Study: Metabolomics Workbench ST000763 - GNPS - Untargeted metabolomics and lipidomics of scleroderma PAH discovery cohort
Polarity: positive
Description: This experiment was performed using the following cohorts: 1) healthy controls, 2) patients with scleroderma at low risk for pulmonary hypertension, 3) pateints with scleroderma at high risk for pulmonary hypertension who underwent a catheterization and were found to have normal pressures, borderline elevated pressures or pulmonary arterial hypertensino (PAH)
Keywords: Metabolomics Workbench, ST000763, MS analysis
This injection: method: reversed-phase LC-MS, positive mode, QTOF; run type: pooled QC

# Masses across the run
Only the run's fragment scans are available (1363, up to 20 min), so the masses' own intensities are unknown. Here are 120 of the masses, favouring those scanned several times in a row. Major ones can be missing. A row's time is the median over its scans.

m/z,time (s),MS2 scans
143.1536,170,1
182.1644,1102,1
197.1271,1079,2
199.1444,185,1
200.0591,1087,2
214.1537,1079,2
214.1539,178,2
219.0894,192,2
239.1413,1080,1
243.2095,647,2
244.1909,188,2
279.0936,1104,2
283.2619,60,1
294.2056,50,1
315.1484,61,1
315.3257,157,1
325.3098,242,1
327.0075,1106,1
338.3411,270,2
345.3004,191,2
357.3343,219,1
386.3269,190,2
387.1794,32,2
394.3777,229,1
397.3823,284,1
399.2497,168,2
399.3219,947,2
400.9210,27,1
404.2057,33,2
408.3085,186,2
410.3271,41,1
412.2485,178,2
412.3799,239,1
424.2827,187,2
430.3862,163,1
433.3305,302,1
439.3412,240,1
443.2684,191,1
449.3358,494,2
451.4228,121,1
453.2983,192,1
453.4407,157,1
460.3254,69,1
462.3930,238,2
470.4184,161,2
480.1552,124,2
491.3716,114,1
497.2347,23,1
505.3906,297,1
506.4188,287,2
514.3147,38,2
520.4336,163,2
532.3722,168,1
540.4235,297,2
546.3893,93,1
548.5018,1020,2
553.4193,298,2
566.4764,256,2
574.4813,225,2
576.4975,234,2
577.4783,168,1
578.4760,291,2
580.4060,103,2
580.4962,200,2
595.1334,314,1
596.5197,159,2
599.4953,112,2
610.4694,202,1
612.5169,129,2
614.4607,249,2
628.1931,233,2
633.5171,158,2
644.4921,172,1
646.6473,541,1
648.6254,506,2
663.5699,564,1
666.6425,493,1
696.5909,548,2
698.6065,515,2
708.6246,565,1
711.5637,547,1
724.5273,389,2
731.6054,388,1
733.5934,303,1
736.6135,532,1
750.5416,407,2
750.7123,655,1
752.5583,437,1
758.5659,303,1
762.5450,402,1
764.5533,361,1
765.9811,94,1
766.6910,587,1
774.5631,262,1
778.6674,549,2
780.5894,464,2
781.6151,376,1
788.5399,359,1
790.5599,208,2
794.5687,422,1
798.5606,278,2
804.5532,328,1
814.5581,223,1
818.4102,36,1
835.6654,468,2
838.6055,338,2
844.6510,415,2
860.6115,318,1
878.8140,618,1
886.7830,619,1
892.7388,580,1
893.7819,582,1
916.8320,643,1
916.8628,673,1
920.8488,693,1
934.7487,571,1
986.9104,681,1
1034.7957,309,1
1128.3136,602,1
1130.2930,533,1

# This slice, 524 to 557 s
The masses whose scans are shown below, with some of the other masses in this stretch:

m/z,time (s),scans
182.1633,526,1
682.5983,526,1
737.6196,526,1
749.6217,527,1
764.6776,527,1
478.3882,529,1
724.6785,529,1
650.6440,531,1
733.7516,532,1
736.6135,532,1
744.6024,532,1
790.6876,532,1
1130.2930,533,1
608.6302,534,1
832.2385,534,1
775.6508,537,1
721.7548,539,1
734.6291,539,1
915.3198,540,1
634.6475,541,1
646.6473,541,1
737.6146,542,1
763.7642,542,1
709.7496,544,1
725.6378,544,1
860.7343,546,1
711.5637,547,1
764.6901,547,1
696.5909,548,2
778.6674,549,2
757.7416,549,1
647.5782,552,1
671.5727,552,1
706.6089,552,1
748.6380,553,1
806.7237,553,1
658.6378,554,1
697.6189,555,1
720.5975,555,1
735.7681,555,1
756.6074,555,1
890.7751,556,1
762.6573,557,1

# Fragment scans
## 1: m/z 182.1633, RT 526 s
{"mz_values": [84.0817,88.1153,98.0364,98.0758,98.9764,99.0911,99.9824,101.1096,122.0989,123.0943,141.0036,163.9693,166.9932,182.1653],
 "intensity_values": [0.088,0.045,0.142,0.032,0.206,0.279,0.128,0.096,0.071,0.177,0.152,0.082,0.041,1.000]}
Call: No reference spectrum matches. No formula scored well. Low-mass fragments fit 99.0911 C5H11N2+.

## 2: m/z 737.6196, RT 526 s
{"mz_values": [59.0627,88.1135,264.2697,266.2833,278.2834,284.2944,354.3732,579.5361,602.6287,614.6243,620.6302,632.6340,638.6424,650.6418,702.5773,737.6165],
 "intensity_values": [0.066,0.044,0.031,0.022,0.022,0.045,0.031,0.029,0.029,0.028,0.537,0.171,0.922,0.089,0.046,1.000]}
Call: Ion formula C47H81N2O4+; adduct and structure open. Another ion of the same compound would help confirm this.

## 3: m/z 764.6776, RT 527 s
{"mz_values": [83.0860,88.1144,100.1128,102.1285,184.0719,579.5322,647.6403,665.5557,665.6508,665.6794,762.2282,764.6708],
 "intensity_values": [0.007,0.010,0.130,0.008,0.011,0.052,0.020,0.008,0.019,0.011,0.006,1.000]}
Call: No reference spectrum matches. No formula scored well. Low-mass fragments fit 102.1285 C6H16N+, 100.1128 C6H14N+, 83.0860 C6H11+.

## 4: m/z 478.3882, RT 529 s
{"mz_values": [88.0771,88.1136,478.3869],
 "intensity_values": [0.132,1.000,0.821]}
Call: Best ion formula, uncertain: C29H52NO4+. This scan alone may not settle the call. Some main peaks are unassigned, so the spectrum may be mixed.

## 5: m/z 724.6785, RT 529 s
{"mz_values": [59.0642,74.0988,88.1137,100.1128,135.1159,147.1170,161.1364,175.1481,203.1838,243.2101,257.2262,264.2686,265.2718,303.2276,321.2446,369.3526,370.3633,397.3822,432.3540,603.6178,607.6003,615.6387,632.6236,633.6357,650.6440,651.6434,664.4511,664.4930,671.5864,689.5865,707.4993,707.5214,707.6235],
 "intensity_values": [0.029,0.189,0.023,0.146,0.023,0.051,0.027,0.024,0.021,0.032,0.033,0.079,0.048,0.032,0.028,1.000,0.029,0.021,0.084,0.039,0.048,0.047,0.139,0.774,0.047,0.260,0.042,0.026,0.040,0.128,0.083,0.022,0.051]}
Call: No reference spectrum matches. No formula scored well. Low-mass fragments fit 147.1170 C11H15+, 100.1128 C6H14N+.

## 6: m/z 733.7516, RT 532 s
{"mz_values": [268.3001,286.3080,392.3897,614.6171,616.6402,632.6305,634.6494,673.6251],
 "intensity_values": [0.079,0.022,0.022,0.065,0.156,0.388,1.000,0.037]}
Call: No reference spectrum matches. Candidate ion formulas, none certain: C48H97N2O2+ 0.43.

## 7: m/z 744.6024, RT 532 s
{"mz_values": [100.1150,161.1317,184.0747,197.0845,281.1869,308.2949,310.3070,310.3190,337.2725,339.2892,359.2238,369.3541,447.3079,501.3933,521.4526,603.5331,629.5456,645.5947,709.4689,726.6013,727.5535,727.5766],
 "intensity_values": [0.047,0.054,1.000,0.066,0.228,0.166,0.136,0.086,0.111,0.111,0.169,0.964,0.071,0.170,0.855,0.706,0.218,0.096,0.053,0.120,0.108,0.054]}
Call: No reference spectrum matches. Candidate ion formulas, none certain: C41H83N3O6P+ 0.21.

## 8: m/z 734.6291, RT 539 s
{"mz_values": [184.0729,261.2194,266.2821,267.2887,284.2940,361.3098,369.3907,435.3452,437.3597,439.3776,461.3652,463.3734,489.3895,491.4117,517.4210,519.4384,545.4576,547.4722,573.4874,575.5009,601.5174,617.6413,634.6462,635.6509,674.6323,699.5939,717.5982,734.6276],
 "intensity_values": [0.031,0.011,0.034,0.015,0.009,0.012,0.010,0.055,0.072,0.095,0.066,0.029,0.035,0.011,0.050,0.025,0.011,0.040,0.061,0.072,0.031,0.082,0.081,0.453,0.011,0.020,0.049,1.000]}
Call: Ion formula C45H84NO6+; adduct and structure open.

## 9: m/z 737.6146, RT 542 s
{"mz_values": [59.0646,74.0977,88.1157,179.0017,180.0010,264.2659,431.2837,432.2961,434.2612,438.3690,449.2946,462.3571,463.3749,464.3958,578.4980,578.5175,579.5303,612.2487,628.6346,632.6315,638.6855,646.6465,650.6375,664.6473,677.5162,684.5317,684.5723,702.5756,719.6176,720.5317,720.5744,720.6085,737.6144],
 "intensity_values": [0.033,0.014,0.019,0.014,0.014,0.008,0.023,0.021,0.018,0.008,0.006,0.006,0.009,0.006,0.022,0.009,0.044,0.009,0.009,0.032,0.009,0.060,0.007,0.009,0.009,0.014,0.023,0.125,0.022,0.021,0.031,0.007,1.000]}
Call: Best ion formula, uncertain: C47H81N2O4+. Another ion of the same compound would help confirm this.

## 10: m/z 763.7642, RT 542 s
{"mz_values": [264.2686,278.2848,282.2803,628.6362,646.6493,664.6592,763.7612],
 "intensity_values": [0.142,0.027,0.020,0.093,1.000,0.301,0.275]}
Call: Likely formula C49H95NO3 ([M+NH4]+, ion C49H99N2O3+). Estimated probability 0.75.
Annotated peaks: 264.2686 = C18H34N+; 646.6493 = C43H84NO2+; 664.6592 = C43H86NO3+; 763.7612 = precursor

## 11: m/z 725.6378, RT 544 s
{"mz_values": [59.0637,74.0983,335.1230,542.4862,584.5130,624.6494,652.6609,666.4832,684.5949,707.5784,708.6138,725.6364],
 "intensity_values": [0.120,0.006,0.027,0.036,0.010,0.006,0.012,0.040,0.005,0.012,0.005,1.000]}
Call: Ion formula C43H85N2O6+; adduct and structure open. Another ion of the same compound would help confirm this.

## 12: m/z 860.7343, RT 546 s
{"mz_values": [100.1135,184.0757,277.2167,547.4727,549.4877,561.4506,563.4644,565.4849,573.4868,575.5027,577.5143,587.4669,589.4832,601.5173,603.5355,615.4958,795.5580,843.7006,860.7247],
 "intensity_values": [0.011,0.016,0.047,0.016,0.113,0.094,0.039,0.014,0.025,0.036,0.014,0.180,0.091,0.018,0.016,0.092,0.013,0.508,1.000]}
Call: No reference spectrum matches. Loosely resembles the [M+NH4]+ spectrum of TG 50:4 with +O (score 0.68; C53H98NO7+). No formula scored well.

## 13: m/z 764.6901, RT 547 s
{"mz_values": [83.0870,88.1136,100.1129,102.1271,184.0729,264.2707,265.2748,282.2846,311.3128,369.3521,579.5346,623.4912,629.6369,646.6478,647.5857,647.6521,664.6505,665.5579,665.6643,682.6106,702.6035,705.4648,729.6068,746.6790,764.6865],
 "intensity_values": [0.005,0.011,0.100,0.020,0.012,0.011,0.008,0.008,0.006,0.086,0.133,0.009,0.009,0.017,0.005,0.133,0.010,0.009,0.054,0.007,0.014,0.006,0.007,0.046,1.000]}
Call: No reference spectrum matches. No formula scored well. Precursor loses H2O to 746.6790. Low-mass fragments fit 102.1271 C6H16N+, 100.1129 C6H14N+.

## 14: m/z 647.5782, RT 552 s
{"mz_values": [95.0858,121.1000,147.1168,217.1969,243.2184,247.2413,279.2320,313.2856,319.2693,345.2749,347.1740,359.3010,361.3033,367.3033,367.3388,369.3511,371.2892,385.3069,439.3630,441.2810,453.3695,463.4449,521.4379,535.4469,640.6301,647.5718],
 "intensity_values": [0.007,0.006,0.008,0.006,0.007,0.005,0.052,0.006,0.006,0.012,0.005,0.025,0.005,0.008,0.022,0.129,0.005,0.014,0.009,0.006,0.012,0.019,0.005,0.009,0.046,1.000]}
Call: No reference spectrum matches. No formula scored well. Low-mass fragments fit 147.1168 C11H15+, 95.0858 C7H11+.

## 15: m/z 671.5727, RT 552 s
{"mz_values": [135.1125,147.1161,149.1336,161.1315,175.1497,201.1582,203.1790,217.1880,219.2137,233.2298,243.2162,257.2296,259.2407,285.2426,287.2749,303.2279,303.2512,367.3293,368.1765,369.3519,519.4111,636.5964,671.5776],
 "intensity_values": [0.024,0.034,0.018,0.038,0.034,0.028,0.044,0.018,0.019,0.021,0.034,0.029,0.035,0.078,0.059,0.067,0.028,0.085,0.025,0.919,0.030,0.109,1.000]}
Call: Probably CE 20:5, C47H74O2, as [M+H]+. Estimated probability 0.73.
Annotated peaks: 203.1790 = C15H23+; 287.2749 = C21H35+; 369.3519 = C27H45+; 671.5776 = precursor

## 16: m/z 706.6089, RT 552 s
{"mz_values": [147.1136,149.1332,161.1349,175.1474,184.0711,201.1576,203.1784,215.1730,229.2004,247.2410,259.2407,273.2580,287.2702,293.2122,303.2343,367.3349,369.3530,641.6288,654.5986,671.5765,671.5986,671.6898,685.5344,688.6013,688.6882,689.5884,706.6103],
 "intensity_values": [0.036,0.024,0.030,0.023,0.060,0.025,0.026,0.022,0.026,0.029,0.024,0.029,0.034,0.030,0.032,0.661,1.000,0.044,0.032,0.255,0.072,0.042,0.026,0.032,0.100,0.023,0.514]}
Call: Probably CE 20:4;O, C47H76O3, as [M+NH4]+. Estimated probability 0.71.
Annotated peaks: 367.3349 = C27H43+; 369.3530 = C27H45+; 671.5765 = C47H75O2+; 706.6103 = precursor

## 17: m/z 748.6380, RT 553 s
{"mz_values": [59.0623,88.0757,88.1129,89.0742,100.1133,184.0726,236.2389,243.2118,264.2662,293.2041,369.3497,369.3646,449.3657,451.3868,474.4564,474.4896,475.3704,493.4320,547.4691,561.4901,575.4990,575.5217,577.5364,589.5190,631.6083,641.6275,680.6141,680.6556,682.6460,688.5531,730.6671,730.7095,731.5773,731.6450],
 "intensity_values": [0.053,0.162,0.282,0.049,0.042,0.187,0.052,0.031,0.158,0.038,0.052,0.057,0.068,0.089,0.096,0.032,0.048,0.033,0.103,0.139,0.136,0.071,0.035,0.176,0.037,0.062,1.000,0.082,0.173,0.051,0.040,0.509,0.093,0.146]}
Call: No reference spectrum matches. No formula scored well. Low-mass fragments fit 88.1129 C5H14N+, 88.0757 C4H10NO+.

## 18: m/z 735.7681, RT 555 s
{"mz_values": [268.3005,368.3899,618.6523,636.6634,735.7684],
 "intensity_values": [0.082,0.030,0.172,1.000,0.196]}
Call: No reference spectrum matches. Candidate ion formulas, none certain: C48H99N2O2+ 0.37.

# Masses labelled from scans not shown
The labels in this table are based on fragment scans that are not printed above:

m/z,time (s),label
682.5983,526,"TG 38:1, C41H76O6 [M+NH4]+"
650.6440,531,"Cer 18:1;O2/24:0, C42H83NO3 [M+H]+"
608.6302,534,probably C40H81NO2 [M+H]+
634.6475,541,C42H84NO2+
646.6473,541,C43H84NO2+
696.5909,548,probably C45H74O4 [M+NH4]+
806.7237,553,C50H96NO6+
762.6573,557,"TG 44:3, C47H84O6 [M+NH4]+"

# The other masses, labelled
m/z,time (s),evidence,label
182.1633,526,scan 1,unknown
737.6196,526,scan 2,probably C47H81N2O4+
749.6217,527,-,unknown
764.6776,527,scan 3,unknown
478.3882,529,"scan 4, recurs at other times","tentatively C29H52NO4+ (the spectrum may be mixed) (perhaps background, or a peak's tail)"
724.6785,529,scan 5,unknown
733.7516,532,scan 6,unknown
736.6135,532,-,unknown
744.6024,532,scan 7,unknown
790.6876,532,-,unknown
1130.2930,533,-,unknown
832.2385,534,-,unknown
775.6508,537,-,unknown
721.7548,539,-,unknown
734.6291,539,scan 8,probably C45H84NO6+
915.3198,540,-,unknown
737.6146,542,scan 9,tentatively C47H81N2O4+
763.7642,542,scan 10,probably C49H95NO3 [M+NH4]+
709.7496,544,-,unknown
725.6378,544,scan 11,probably C43H85N2O6+
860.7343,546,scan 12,unknown
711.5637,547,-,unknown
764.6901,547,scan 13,unknown
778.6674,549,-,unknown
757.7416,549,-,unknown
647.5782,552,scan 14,unknown
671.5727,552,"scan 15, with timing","likely CE 20:5, C47H74O2 [M+H]+, though it may just be [M+H-H2O]+ of the molecule that gives 706.6089 (likely CE 20:4;O)"
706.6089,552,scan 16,"likely CE 20:4;O, C47H76O3 [M+NH4]+"
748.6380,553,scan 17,unknown
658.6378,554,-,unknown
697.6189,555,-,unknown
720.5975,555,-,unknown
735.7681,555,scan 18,unknown
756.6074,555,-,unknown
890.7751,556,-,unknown